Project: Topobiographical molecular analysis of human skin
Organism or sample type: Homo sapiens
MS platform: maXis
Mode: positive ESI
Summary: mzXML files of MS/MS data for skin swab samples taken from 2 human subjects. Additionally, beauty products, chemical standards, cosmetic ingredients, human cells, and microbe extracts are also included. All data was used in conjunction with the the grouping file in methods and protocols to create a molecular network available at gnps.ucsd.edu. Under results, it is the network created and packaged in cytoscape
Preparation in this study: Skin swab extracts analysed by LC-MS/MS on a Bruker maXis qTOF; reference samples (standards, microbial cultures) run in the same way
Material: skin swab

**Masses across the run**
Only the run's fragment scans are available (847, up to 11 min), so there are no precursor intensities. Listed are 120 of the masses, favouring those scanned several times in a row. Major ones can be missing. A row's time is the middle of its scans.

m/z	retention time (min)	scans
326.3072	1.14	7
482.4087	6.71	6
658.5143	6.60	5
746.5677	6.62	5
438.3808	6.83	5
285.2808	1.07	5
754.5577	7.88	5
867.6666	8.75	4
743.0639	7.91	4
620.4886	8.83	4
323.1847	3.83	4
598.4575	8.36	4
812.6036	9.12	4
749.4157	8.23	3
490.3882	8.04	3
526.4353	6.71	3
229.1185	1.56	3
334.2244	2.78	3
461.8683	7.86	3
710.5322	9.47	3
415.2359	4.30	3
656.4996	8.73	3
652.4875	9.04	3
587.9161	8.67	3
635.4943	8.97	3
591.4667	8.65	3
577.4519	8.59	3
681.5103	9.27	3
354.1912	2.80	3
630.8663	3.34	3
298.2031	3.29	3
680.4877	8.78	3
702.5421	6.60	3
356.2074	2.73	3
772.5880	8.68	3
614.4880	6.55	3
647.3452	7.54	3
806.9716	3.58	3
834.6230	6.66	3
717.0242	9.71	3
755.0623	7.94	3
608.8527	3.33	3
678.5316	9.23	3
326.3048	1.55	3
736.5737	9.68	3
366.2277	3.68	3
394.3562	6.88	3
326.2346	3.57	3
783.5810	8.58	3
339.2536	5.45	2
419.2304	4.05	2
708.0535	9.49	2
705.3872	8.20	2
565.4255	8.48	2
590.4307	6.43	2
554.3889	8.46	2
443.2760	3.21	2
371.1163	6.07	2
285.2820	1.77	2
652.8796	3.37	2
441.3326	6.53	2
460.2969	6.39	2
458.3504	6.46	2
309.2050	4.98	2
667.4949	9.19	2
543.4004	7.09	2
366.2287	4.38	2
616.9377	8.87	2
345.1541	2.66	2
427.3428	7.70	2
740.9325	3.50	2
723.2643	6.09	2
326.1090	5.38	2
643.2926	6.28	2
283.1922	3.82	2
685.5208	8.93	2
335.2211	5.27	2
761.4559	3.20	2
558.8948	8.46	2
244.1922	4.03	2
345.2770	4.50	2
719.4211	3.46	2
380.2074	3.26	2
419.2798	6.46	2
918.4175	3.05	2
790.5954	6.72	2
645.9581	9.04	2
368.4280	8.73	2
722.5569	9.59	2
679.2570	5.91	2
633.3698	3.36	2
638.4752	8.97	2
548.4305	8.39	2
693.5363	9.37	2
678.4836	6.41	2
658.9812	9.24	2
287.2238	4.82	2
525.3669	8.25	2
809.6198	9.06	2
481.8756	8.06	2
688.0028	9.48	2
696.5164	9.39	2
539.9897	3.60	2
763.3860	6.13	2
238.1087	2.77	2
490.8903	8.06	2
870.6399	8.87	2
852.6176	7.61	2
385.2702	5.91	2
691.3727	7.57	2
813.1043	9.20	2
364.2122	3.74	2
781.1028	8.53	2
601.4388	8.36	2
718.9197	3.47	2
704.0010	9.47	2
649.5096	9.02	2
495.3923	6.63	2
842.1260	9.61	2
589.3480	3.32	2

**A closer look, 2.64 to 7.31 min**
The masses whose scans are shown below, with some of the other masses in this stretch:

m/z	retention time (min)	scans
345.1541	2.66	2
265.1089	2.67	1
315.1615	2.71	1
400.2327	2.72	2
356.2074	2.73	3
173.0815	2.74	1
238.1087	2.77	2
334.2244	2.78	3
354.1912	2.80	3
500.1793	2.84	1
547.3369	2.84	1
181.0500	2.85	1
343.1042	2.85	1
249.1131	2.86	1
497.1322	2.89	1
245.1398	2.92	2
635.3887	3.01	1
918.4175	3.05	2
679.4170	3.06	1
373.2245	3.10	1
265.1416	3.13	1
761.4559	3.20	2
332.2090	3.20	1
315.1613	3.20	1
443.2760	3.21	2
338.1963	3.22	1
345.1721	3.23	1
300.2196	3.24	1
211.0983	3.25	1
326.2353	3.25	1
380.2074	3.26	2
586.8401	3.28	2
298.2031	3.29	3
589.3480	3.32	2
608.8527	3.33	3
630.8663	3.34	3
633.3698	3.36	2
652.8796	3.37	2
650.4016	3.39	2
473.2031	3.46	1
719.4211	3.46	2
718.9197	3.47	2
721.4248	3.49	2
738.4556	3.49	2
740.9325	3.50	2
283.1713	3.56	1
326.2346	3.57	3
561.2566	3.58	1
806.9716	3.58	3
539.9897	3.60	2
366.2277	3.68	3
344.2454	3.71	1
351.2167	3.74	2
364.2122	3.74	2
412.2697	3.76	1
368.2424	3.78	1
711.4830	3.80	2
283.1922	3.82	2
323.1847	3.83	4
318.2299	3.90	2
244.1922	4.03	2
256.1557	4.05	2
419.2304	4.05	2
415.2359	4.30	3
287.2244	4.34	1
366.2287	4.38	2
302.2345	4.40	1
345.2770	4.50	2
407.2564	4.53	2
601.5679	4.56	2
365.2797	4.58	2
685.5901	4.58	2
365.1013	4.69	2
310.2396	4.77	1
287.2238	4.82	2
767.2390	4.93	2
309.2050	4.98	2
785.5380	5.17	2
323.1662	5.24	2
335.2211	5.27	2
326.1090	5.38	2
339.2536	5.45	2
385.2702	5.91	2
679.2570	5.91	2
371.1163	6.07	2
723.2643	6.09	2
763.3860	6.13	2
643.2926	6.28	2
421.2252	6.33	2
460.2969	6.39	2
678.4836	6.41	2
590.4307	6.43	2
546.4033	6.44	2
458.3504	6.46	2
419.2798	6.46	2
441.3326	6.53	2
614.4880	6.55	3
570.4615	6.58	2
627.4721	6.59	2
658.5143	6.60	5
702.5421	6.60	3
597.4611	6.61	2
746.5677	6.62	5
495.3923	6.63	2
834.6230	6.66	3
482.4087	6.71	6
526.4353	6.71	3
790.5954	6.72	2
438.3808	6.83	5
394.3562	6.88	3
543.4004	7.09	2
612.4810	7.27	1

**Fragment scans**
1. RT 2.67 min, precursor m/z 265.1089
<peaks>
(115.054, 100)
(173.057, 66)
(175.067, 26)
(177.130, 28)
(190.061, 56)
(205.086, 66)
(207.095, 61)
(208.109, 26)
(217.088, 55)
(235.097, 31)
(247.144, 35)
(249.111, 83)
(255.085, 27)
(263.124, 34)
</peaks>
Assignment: Best ion formula, uncertain: C14H17O5+.

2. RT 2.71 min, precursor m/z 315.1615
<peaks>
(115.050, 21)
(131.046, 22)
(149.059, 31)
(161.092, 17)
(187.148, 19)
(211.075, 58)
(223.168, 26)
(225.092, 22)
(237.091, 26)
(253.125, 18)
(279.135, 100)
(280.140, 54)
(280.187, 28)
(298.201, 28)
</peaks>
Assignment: Best ion formula, uncertain: C19H23O4+.

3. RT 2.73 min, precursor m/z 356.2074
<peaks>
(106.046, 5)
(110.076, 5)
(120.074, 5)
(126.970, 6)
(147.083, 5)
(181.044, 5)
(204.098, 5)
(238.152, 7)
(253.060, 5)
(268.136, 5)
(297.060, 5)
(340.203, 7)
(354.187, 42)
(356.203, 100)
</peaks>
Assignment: Best ion formula, uncertain: C16H31NNaO6+. Another ion of the same compound would help confirm this.

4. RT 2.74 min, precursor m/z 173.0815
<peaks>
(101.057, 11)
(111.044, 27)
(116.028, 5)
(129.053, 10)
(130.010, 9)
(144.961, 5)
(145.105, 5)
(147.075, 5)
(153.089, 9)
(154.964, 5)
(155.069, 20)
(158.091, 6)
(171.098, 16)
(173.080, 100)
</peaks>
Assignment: Best ion formula, uncertain: C8H13O4+.

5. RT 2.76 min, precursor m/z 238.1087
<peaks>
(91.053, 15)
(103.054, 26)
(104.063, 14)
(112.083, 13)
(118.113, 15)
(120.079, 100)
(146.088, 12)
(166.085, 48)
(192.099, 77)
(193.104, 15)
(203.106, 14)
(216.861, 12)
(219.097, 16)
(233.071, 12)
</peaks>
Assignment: [M+H]+ of C12H15NO4; best candidate, uncertain: N-lactoyl-phenylalanine, CC(O)C(=O)NC(Cc1ccccc1)C(=O)O. Class: Carboxylic acids and derivatives.
Possible structures for C12H15NO4 [M+H]+ (probability):
N-lactoyl-phenylalanine, CC(O)C(=O)NC(Cc1ccccc1)C(=O)O, p=0.52
2-[(2-methoxyacetyl)amino]-3-phenylpropanoic acid, COCC(=O)NC(Cc1ccccc1)C(=O)O, p=0.07
2-(ethoxycarbonylamino)-3-phenylpropanoic acid, CCOC(=O)NC(Cc1ccccc1)C(=O)O, p=0.05
3-hydroxypropionyl phenylalanine, O=C(CCO)NC(Cc1ccccc1)C(=O)O, p=0.03
not listed, p=0.33
Fragment ions:
91.053 = C7H7+
103.054 = C8H7+
120.079 = C8H10N+
166.085 = C9H12NO2+
192.099 = C11H14NO2+

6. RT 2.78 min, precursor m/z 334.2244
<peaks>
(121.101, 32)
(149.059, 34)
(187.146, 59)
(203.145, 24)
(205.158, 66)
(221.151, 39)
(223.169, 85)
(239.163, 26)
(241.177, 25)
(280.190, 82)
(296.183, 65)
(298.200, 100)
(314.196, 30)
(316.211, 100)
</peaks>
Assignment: Best ion formula, uncertain: C16H32NO6+.
Fragment ions:
121.101 = C9H13+
149.059 = C9H9O2+
187.146 = C14H19+
205.158 = C14H21O+
221.151 = C14H21O2+
223.169 = C14H23O2+
239.163 = C14H23O3+
241.177 = C14H25O3+
280.190 = C16H26NO3+
298.200 = C16H28NO4+
316.211 = C16H30NO5+

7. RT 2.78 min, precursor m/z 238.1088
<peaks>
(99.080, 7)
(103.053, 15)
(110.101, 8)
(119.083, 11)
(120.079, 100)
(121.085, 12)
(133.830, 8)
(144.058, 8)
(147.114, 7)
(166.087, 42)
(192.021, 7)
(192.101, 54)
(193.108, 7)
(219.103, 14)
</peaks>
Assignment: Tentatively N-lactoyl-phenylalanine, CC(O)C(=O)NC(Cc1ccccc1)C(=O)O or a related isomer (C12H15NO4, [M+H]+). Class: Carboxylic acids and derivatives.
Possible structures for C12H15NO4 [M+H]+ (probability):
N-lactoyl-phenylalanine, CC(O)C(=O)NC(Cc1ccccc1)C(=O)O, p=0.22
3-hydroxypropionyl phenylalanine, O=C(CCO)NC(Cc1ccccc1)C(=O)O, p=0.05
2-[(2-methoxyacetyl)amino]-3-phenylpropanoic acid, COCC(=O)NC(Cc1ccccc1)C(=O)O, p=0.03
not listed, p=0.70
Fragment ions:
99.080 = C6H11O+
103.053 = C8H7+
120.079 = C8H10N+
166.087 = C9H12NO2+
192.101 = C11H14NO2+

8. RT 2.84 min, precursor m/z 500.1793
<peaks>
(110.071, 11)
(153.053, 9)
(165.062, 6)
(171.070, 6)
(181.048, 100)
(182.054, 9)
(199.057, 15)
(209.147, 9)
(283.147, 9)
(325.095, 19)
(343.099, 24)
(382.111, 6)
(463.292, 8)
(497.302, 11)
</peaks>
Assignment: Best ion formula, uncertain: C22H30NO12+.
Possible structures for C22H26O12 [M+NH4]+ (probability):
4-Hydroxy-2-methoxyphenol 1-O-(6-O-syringoyl)glucoside, COc1cc(O)ccc1OC1OC(COC(=O)c2cc(OC)c(O)c(OC)c2)C(O)C(O)C1O, p=0.38
COc1cc(OC2OC(COC(=O)c3cc(OC)c(O)c(OC)c3)C(O)C(O)C2O)ccc1O, p=0.06
not listed, p=0.56
Fragment ions:
153.053 = C8H9O3+
181.048 = C9H9O4+
199.057 = C9H11O5+
343.099 = C15H19O9+
382.111 = C17H20NO9+

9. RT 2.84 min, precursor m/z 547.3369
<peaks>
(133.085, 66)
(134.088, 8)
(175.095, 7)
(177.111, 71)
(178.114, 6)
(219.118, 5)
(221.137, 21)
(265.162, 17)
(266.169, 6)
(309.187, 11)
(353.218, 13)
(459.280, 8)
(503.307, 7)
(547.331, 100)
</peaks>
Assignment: [M+H]+ of C24H50O13; best candidate, uncertain: dodecaethylene glycol, OCCOCCOCCOCCOCCOCCOCCOCCOCCOCCOCCOCCO. Class: Organooxygen compounds.
Possible structures for C24H50O13 [M+H]+ (probability):
dodecaethylene glycol, OCCOCCOCCOCCOCCOCCOCCOCCOCCOCCOCCOCCO, p=0.69
not listed, p=0.31
Fragment ions:
133.085 = C6H13O3+
175.095 = C8H15O4+
177.111 = C8H17O4+
221.137 = C10H21O5+
265.162 = C12H25O6+
309.187 = C14H29O7+
353.218 = C16H33O8+
459.280 = C20H43O11+
503.307 = C22H47O12+
547.331 = C24H51O13+ precursor

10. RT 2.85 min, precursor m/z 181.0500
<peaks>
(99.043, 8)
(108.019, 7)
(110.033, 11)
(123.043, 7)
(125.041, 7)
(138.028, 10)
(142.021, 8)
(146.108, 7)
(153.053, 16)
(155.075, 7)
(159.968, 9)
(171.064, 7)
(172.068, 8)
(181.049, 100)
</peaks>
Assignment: Best ion formula, uncertain: C9H9O4+. May be an in-source fragment.

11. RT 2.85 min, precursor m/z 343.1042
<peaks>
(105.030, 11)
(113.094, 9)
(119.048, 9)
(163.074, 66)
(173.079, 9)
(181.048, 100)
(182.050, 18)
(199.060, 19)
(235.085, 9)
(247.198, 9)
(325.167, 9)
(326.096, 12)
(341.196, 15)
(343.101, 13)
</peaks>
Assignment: C15H19O9+; most likely C15H20O10 as [M+H-H2O]+. No structure assigned. This scan alone may not settle the call.
Possible structures (probability):
COc1cc(C(=O)OCC2OC(O)C(O)C(O)C2O)cc(OC)c1O as [M+H-H2O]+, p=0.38
COc1cc2cc(OC)c1OC1OC(COC2=O)C(O)C(O)C1O as [M+H]+, p=0.04
COc1cc(C(=O)OC2C(O)OC(CO)C(O)C2O)cc(OC)c1O as [M+H-H2O]+, p=0.03
not listed, p=0.55
Fragment ions:
113.094 = C7H13O+
119.048 = C8H7O+
163.074 = C10H11O2+
173.079 = C8H13O4+
181.048 = C9H9O4+
199.060 = C9H11O5+
343.101 = C15H19O9+ precursor

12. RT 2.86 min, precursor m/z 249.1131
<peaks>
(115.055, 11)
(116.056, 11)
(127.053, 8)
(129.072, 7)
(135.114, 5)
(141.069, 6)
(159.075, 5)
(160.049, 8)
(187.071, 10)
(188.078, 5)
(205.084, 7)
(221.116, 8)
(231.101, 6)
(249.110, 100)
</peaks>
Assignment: Best ion formula, uncertain: C14H17O4+. This scan alone may not settle the call.

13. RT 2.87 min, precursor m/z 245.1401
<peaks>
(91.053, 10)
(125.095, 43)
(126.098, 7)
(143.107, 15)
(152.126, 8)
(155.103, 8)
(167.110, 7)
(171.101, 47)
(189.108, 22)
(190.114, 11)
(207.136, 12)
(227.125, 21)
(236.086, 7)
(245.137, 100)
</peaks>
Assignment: Best ion formula, uncertain: C12H21O5+.

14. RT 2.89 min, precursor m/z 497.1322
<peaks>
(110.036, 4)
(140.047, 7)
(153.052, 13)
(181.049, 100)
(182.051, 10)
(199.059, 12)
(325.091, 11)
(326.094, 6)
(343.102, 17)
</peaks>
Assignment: Tentatively COc1cc(C(=O)OCC2OC(Oc3cc(C(=O)O)ccc3O)C(O)C(O)C2O)cc(OC)c1O or a related isomer (C22H24O13, [M+H]+). Class: Tannins.
Fragment ions:
153.052 = C8H9O3+
181.049 = C9H9O4+
199.059 = C9H11O5+
325.091 = C15H17O8+
343.102 = C15H19O9+

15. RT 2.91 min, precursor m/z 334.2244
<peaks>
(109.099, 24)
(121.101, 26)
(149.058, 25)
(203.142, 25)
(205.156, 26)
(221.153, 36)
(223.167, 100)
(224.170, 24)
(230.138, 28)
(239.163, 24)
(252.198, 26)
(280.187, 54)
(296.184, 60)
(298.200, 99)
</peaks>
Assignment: C16H32NO6+; most likely C16H31NO6 as [M+H]+. No structure assigned. This scan alone may not settle the call.
Fragment ions:
109.099 = C8H13+
121.101 = C9H13+
149.058 = C9H9O2+
203.142 = C14H19O+
205.156 = C14H21O+
221.153 = C14H21O2+
223.167 = C14H23O2+
230.138 = C11H20NO4+
239.163 = C14H23O3+
280.187 = C16H26NO3+
298.200 = C16H28NO4+

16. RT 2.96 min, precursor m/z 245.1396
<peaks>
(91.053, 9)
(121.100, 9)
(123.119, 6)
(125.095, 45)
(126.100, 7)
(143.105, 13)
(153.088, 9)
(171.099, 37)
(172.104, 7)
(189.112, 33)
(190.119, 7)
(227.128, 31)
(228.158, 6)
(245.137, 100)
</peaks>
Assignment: Tentatively the lipid MG 9:1;O2 (C12H22O6, [M+H-H2O]+).
Fragment ions:
91.053 = C7H7+
121.100 = C9H13+
125.095 = C8H13O+
143.105 = C8H15O2+
153.088 = C9H13O2+
171.099 = C9H15O3+
189.112 = C9H17O4+
227.128 = C12H19O4+
245.137 = C12H21O5+ precursor

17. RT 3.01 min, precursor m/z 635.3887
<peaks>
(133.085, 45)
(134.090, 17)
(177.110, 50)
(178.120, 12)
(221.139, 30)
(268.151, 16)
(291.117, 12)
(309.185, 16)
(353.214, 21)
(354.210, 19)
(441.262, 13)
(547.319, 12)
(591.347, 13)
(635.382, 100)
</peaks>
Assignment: [M+H]+ of C28H58O15; best candidate, uncertain: HO-PEG14-OH, OCCOCCOCCOCCOCCOCCOCCOCCOCCOCCOCCOCCOCCOCCO.
Possible structures for C28H58O15 [M+H]+ (probability):
HO-PEG14-OH, OCCOCCOCCOCCOCCOCCOCCOCCOCCOCCOCCOCCOCCOCCO, p=0.60
not listed, p=0.40
Fragment ions:
133.085 = C6H13O3+
177.110 = C8H17O4+
221.139 = C10H21O5+
309.185 = C21H25O2+
353.214 = C16H33O8+
441.262 = C20H41O10+
635.382 = C28H59O15+ precursor

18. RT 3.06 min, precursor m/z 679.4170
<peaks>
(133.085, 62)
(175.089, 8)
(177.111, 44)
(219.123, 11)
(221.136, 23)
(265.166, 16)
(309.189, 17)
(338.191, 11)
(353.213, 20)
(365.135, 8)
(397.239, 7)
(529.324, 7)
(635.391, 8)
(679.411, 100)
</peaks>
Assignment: [M+H]+ of C30H62O16, probably HO-PEG15-OH, OCCOCCOCCOCCOCCOCCOCCOCCOCCOCCOCCOCCOCCOCCOCCO.
Possible structures for C30H62O16 [M+H]+ (probability):
HO-PEG15-OH, OCCOCCOCCOCCOCCOCCOCCOCCOCCOCCOCCOCCOCCOCCOCCO, p=0.83
not listed, p=0.17
Fragment ions:
133.085 = C6H13O3+ from *CCOCCOCCO
177.111 = C8H17O4+ from *CCOCCOCCOCCO
219.123 = C10H19O5+
221.136 = C10H21O5+ from *CCOCCOCCOCCOCCO
265.166 = C12H25O6+ from *CCOCCOCCOCCOCCOCCO
309.189 = C14H29O7+ from *CCOCCOCCOCCOCCOCCOCCO
397.239 = C18H37O9+ from *CCOCCOCCOCCOCCOCCOCCOCCOCCO
529.324 = C24H49O12+ from *CCOCCOCCOCCOCCOCCOCCOCCOCCOCCOCCOCCO
679.411 = C30H63O16+ precursor

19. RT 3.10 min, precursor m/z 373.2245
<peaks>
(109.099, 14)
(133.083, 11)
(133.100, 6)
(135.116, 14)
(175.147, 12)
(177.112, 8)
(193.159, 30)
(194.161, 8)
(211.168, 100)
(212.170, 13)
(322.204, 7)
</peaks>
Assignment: Tentatively CC1=C(CCC(C)OC2OC(CO)C(O)C(O)C2O)C(C)(C)CC(=O)C1 or a related isomer (C19H32O7, [M+H]+).
Fragment ions:
109.099 = C8H13+
133.100 = C10H13+
135.116 = C10H15+
175.147 = C13H19+
177.112 = C8H17O4+
193.159 = C13H21O+
211.168 = C13H23O2+

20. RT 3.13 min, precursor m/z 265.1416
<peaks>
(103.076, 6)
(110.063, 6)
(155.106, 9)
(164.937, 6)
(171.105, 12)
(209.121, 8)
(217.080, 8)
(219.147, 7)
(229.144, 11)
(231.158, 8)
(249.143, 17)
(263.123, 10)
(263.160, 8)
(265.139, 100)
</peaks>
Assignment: Best ion formula, uncertain: C15H21O4+. This scan alone may not settle the call.

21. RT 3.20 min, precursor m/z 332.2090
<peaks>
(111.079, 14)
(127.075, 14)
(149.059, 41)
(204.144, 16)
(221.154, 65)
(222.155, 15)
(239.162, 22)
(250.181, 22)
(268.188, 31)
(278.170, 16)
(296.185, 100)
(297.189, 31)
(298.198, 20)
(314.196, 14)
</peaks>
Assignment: Best ion formula, uncertain: C16H30NO6+.
Fragment ions:
111.079 = C7H11O+
127.075 = C7H11O2+
149.059 = C9H9O2+
221.154 = C14H21O2+
239.162 = C14H23O3+
250.181 = C15H24NO2+
268.188 = C15H26NO3+
296.185 = C16H26NO4+
314.196 = C16H28NO5+

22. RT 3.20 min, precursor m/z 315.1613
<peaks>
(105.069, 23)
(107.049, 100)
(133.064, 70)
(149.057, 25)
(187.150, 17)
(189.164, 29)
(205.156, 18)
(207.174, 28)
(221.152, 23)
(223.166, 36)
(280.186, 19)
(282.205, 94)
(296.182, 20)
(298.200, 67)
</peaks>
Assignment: Best ion formula, uncertain: C19H23O4+. Some main peaks are unassigned, so the spectrum may be mixed.

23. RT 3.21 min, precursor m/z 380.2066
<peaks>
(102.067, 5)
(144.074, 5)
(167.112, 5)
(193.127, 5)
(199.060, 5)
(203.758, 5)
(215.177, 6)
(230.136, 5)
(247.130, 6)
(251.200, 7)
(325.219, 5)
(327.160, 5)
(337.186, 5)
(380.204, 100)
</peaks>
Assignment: Best ion formula, uncertain: C20H30NO6+. Another ion of the same compound would help confirm this.

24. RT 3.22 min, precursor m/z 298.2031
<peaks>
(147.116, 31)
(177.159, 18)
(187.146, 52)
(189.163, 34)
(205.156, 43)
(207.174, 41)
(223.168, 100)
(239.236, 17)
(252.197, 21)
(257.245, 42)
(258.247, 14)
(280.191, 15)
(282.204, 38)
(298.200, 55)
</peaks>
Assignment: Best ion formula, uncertain: C16H28NO4+.
Fragment ions:
147.116 = C11H15+
187.146 = C14H19+
189.163 = C14H21+
205.156 = C14H21O+
207.174 = C14H23O+
223.168 = C14H23O2+
252.197 = C15H26NO2+
280.191 = C16H26NO3+
298.200 = C16H28NO4+ precursor

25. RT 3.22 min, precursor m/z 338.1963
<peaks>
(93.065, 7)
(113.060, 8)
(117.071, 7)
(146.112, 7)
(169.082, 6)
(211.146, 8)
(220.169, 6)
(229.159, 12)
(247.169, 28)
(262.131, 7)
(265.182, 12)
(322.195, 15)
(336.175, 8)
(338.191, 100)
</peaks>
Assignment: Best ion formula, uncertain: C18H28NO5+.

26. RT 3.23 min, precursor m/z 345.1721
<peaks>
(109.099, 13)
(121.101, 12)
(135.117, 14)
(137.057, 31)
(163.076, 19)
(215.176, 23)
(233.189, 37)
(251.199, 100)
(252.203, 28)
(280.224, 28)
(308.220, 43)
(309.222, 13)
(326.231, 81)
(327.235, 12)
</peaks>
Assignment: Best ion formula, uncertain: C20H25O5+. This scan alone may not settle the call. Some main peaks are unassigned, so the spectrum may be mixed.

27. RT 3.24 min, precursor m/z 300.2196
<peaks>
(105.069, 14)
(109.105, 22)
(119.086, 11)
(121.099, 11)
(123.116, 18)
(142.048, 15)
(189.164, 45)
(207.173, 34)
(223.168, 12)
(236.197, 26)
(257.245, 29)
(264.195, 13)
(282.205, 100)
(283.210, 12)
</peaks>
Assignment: Best ion formula, uncertain: C16H30NO4+.
Fragment ions:
105.069 = C8H9+
119.086 = C9H11+
121.099 = C9H13+
123.116 = C9H15+
142.048 = C6H8NO3+
189.164 = C14H21+
207.173 = C14H23O+
223.168 = C14H23O2+
264.195 = C16H26NO2+
282.205 = C16H28NO3+

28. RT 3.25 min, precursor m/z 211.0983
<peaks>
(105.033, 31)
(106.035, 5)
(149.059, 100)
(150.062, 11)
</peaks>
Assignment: [M+H]+ of C11H14O4; best candidate, uncertain: 2-(2-Hydroxyethoxy)ethyl benzoate, O=C(OCCOCCO)c1ccccc1.
Possible structures for C11H14O4 [M+H]+ (probability):
2-(2-Hydroxyethoxy)ethyl benzoate, O=C(OCCOCCO)c1ccccc1, p=0.57
2-(1-hydroxyethoxy)ethyl benzoate, CC(O)OCCOC(=O)c1ccccc1, p=0.04
not listed, p=0.39
Fragment ions:
105.033 = C7H5O+
149.059 = C9H9O2+

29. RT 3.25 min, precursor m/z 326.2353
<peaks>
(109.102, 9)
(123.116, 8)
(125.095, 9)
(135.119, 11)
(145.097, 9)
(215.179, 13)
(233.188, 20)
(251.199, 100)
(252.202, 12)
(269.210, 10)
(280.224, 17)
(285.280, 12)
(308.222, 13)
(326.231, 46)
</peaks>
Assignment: Best ion formula, uncertain: C18H32NO4+.
Fragment ions:
109.102 = C8H13+
123.116 = C9H15+
125.095 = C8H13O+
215.179 = C16H23+
233.188 = C16H25O+
251.199 = C16H27O2+
269.210 = C16H29O3+
280.224 = C17H30NO2+
308.222 = C18H30NO3+
326.231 = C18H32NO4+ precursor

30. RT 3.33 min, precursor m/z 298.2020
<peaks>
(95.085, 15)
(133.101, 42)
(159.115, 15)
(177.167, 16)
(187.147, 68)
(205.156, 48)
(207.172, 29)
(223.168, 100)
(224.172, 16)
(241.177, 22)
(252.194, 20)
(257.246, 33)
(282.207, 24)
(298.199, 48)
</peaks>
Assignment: Best ion formula, uncertain: C16H28NO4+.
Fragment ions:
95.085 = C7H11+
133.101 = C10H13+
159.115 = C12H15+
187.147 = C14H19+
205.156 = C14H21O+
207.172 = C14H23O+
223.168 = C14H23O2+
241.177 = C14H25O3+
252.194 = C15H26NO2+
298.199 = C16H28NO4+ precursor

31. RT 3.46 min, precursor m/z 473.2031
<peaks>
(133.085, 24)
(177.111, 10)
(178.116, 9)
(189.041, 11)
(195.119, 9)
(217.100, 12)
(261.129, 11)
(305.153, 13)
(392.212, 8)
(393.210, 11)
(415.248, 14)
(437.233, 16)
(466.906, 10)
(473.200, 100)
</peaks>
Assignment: Best ion formula, uncertain: C20H34NaO11+. Another ion of the same compound would help confirm this.

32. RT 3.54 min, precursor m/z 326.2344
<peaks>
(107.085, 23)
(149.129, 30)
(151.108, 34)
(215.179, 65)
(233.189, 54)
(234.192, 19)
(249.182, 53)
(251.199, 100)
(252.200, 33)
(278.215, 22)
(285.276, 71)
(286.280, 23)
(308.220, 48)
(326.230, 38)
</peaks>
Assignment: Best ion formula, uncertain: C18H32NO4+. This scan alone may not settle the call.
Fragment ions:
107.085 = C8H11+
215.179 = C16H23+
233.189 = C16H25O+
249.182 = C16H25O2+
251.199 = C16H27O2+
308.220 = C18H30NO3+
326.230 = C18H32NO4+ precursor

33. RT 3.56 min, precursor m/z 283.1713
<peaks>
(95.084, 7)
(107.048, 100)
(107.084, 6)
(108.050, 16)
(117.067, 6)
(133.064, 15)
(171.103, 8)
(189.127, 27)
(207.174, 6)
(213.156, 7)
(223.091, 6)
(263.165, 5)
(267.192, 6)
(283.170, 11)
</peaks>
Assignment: Best ion formula, uncertain: C19H23O2+.
Fragment ions:
95.084 = C7H11+
107.048 = C7H7O+
107.084 = C8H11+
133.064 = C9H9O+
189.127 = C13H17O+
283.170 = C19H23O2+ precursor

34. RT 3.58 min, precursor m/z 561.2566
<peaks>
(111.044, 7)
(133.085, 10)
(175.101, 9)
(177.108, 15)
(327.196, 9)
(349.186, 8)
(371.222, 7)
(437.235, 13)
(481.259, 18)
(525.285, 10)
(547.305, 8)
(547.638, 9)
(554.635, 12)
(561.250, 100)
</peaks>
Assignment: Best ion formula, uncertain: C24H42NaO13+. Another ion of the same compound would help confirm this.

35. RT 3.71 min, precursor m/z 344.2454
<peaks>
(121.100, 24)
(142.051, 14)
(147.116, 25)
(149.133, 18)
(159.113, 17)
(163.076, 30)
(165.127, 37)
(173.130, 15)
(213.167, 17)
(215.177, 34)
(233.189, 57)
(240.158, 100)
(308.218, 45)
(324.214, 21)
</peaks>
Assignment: Best ion formula, uncertain: C18H34NO5+. This scan alone may not settle the call.
Fragment ions:
121.100 = C9H13+
142.051 = C6H8NO3+
147.116 = C11H15+
149.133 = C11H17+
163.076 = C10H11O2+
165.127 = C11H17O+
173.130 = C13H17+
215.177 = C16H23+
233.189 = C16H25O+
240.158 = C13H22NO3+
308.218 = C18H30NO3+

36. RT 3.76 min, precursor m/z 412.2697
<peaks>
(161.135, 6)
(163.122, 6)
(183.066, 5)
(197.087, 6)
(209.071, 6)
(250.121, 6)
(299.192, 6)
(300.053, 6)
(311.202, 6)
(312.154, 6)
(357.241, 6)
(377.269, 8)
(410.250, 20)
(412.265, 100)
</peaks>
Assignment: Best ion formula, uncertain: C20H39NNaO6+. Another ion of the same compound would help confirm this.

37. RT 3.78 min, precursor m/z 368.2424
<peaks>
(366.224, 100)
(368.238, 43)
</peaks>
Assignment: Best ion formula, uncertain: C18H35NNaO5+. Another ion of the same compound would help confirm this.

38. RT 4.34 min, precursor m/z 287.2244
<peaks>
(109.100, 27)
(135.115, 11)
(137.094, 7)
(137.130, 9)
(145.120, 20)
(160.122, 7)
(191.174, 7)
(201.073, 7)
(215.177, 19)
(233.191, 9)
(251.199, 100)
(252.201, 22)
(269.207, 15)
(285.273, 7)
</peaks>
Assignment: Best ion formula, uncertain: C16H31O4+.
Fragment ions:
109.100 = C8H13+
135.115 = C10H15+
137.094 = C9H13O+
137.130 = C10H17+
145.120 = C8H17O2+
215.177 = C16H23+
233.191 = C16H25O+
251.199 = C16H27O2+
269.207 = C16H29O3+

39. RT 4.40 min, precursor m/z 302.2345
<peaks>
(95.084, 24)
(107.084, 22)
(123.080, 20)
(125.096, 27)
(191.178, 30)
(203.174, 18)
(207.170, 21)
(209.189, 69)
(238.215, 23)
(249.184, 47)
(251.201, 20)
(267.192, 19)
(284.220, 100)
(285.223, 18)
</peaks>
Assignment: Best ion formula, uncertain: C16H32NO4+.
Fragment ions:
95.084 = C7H11+
107.084 = C8H11+
123.080 = C8H11O+
125.096 = C8H13O+
191.178 = C14H23+
209.189 = C14H25O+
238.215 = C15H28NO+
249.184 = C16H25O2+
267.192 = C16H27O3+
284.220 = C16H30NO3+

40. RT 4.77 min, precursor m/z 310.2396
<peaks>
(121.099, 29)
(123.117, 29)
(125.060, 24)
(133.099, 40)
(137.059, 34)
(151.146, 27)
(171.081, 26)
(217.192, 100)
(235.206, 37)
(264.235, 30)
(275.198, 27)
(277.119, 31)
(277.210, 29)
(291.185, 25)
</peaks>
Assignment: Best ion formula, uncertain: C18H32NO3+.
Fragment ions:
121.099 = C9H13+
123.117 = C9H15+
125.060 = C7H9O2+
133.099 = C10H13+
137.059 = C8H9O2+
151.146 = C11H19+
217.192 = C16H25+
235.206 = C16H27O+
275.198 = C18H27O2+

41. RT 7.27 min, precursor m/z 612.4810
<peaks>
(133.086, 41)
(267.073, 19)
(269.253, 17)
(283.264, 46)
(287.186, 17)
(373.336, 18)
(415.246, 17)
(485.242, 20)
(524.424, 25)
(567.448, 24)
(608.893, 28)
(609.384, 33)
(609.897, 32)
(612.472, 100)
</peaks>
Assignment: Best ion formula, uncertain: C32H67O10+. What was isolated is the M+1 isotope of that ion.

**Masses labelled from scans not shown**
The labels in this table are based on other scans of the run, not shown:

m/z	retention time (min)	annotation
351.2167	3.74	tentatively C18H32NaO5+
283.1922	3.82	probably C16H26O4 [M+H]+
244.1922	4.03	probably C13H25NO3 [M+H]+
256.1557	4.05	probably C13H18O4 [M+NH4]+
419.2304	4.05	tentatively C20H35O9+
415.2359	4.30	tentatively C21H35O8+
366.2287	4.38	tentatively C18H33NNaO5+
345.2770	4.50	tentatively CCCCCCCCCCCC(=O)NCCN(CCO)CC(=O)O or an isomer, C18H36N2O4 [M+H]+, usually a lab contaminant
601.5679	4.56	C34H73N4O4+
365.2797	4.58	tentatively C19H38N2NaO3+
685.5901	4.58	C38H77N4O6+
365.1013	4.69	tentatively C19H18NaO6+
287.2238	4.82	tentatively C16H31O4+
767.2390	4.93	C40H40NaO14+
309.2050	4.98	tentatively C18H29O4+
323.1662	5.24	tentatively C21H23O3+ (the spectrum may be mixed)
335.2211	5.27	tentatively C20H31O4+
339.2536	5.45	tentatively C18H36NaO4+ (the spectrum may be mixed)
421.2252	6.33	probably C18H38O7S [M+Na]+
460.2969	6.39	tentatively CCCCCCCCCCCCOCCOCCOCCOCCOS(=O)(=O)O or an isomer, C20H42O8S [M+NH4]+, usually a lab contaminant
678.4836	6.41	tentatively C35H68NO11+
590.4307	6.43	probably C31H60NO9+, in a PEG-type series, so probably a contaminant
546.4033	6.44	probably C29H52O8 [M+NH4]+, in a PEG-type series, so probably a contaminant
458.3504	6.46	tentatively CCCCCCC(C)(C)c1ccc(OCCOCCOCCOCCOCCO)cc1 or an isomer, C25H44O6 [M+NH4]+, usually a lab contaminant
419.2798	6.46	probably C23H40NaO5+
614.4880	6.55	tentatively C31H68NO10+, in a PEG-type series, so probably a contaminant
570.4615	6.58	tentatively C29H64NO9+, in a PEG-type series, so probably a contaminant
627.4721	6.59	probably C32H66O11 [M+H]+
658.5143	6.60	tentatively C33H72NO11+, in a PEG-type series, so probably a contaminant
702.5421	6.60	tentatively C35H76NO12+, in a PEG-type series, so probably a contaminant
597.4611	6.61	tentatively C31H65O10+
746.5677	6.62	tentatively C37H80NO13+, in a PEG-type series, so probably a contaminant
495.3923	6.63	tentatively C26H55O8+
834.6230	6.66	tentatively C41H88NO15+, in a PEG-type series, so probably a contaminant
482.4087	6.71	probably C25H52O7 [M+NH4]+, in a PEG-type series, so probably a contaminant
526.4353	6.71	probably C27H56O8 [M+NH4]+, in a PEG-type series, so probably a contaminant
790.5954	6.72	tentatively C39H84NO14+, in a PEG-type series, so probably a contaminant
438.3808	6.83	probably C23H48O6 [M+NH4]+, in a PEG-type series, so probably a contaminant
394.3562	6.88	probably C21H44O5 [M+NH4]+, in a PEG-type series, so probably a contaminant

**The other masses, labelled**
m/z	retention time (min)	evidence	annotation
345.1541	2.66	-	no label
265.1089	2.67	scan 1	tentatively C14H17O5+
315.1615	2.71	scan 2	tentatively C19H23O4+
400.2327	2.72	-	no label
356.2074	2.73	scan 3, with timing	probably [M+Na]+ of the molecule that gives 334.2244 (C16H31NO6)
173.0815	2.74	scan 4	tentatively C8H13O4+
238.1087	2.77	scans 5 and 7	tentatively N-lactoyl-phenylalanine, C12H15NO4 [M+H]+
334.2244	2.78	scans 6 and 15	probably C16H31NO6 [M+H]+
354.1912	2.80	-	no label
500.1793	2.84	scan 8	tentatively C22H30NO12+
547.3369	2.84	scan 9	tentatively dodecaethylene glycol, C24H50O13 [M+H]+, usually a lab contaminant
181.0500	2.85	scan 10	tentatively C9H9O4+
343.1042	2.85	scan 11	probably C15H20O10 [M+H-H2O]+
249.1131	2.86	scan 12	tentatively C14H17O4+
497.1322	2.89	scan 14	tentatively COc1cc(C(=O)OCC2OC(Oc3cc(C(=O)O)ccc3O)C(O)C(O)C2O)cc(OC)c1O or an isomer, C22H24O13 [M+H]+
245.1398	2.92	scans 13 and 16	tentatively MG 9:1;O2, C12H22O6 [M+H-H2O]+
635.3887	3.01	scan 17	tentatively HO-PEG14-OH, C28H58O15 [M+H]+, usually a lab contaminant
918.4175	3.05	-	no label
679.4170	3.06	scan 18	likely HO-PEG15-OH, C30H62O16 [M+H]+, usually a lab contaminant
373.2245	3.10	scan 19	tentatively CC1=C(CCC(C)OC2OC(CO)C(O)C(O)C2O)C(C)(C)CC(=O)C1 or an isomer, C19H32O7 [M+H]+
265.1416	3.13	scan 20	tentatively C15H21O4+
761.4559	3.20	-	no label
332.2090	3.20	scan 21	tentatively C16H30NO6+
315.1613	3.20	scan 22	tentatively C19H23O4+ (the spectrum may be mixed)
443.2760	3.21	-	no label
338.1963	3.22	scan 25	tentatively C18H28NO5+
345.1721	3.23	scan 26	tentatively C20H25O5+ (the spectrum may be mixed)
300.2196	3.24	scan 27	tentatively C16H30NO4+
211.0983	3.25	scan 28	tentatively 2-(2-Hydroxyethoxy)ethyl benzoate, C11H14O4 [M+H]+, usually a lab contaminant
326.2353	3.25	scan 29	tentatively C18H32NO4+
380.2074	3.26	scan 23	tentatively C20H30NO6+
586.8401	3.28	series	probably a PEG-type polymer or detergent, one of a series with steps of C2H4O
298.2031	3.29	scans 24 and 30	tentatively C16H28NO4+
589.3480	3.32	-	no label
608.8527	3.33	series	probably a PEG-type polymer or detergent, one of a series with steps of C2H4O
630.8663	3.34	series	probably a PEG-type polymer or detergent, one of a series with steps of C2H4O
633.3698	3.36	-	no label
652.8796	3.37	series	probably a PEG-type polymer or detergent, one of a series with steps of C2H4O
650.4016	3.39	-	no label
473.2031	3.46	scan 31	tentatively C20H34NaO11+
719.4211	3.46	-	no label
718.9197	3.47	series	probably a PEG-type polymer or detergent, one of a series with steps of C2H4O
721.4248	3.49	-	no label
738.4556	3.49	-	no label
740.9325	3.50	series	probably a PEG-type polymer or detergent, one of a series with steps of C2H4O
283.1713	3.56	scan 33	tentatively C19H23O2+
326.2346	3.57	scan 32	tentatively C18H32NO4+
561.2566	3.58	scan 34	tentatively C24H42NaO13+
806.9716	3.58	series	probably a PEG-type polymer or detergent, one of a series with steps of C2H4O
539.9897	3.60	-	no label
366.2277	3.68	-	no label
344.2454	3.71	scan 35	tentatively C18H34NO5+
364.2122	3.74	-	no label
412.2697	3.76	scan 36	tentatively C20H39NNaO6+
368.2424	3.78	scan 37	tentatively C18H35NNaO5+
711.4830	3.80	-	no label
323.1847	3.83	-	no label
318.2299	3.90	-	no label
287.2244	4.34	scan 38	tentatively C16H31O4+
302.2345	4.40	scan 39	tentatively C16H32NO4+
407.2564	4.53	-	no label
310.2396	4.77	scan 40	tentatively C18H32NO3+
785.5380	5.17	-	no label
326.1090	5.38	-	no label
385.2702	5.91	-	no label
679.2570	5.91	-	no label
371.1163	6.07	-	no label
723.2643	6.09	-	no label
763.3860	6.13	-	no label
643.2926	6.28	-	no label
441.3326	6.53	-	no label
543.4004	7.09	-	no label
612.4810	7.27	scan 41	perhaps an isotope peak of C32H67O10+

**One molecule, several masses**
- At 2.78 min, 2 masses probably come from one molecule, C16H31NO6: 334.2244 [M+H]+ and 356.2074 [M+Na]+.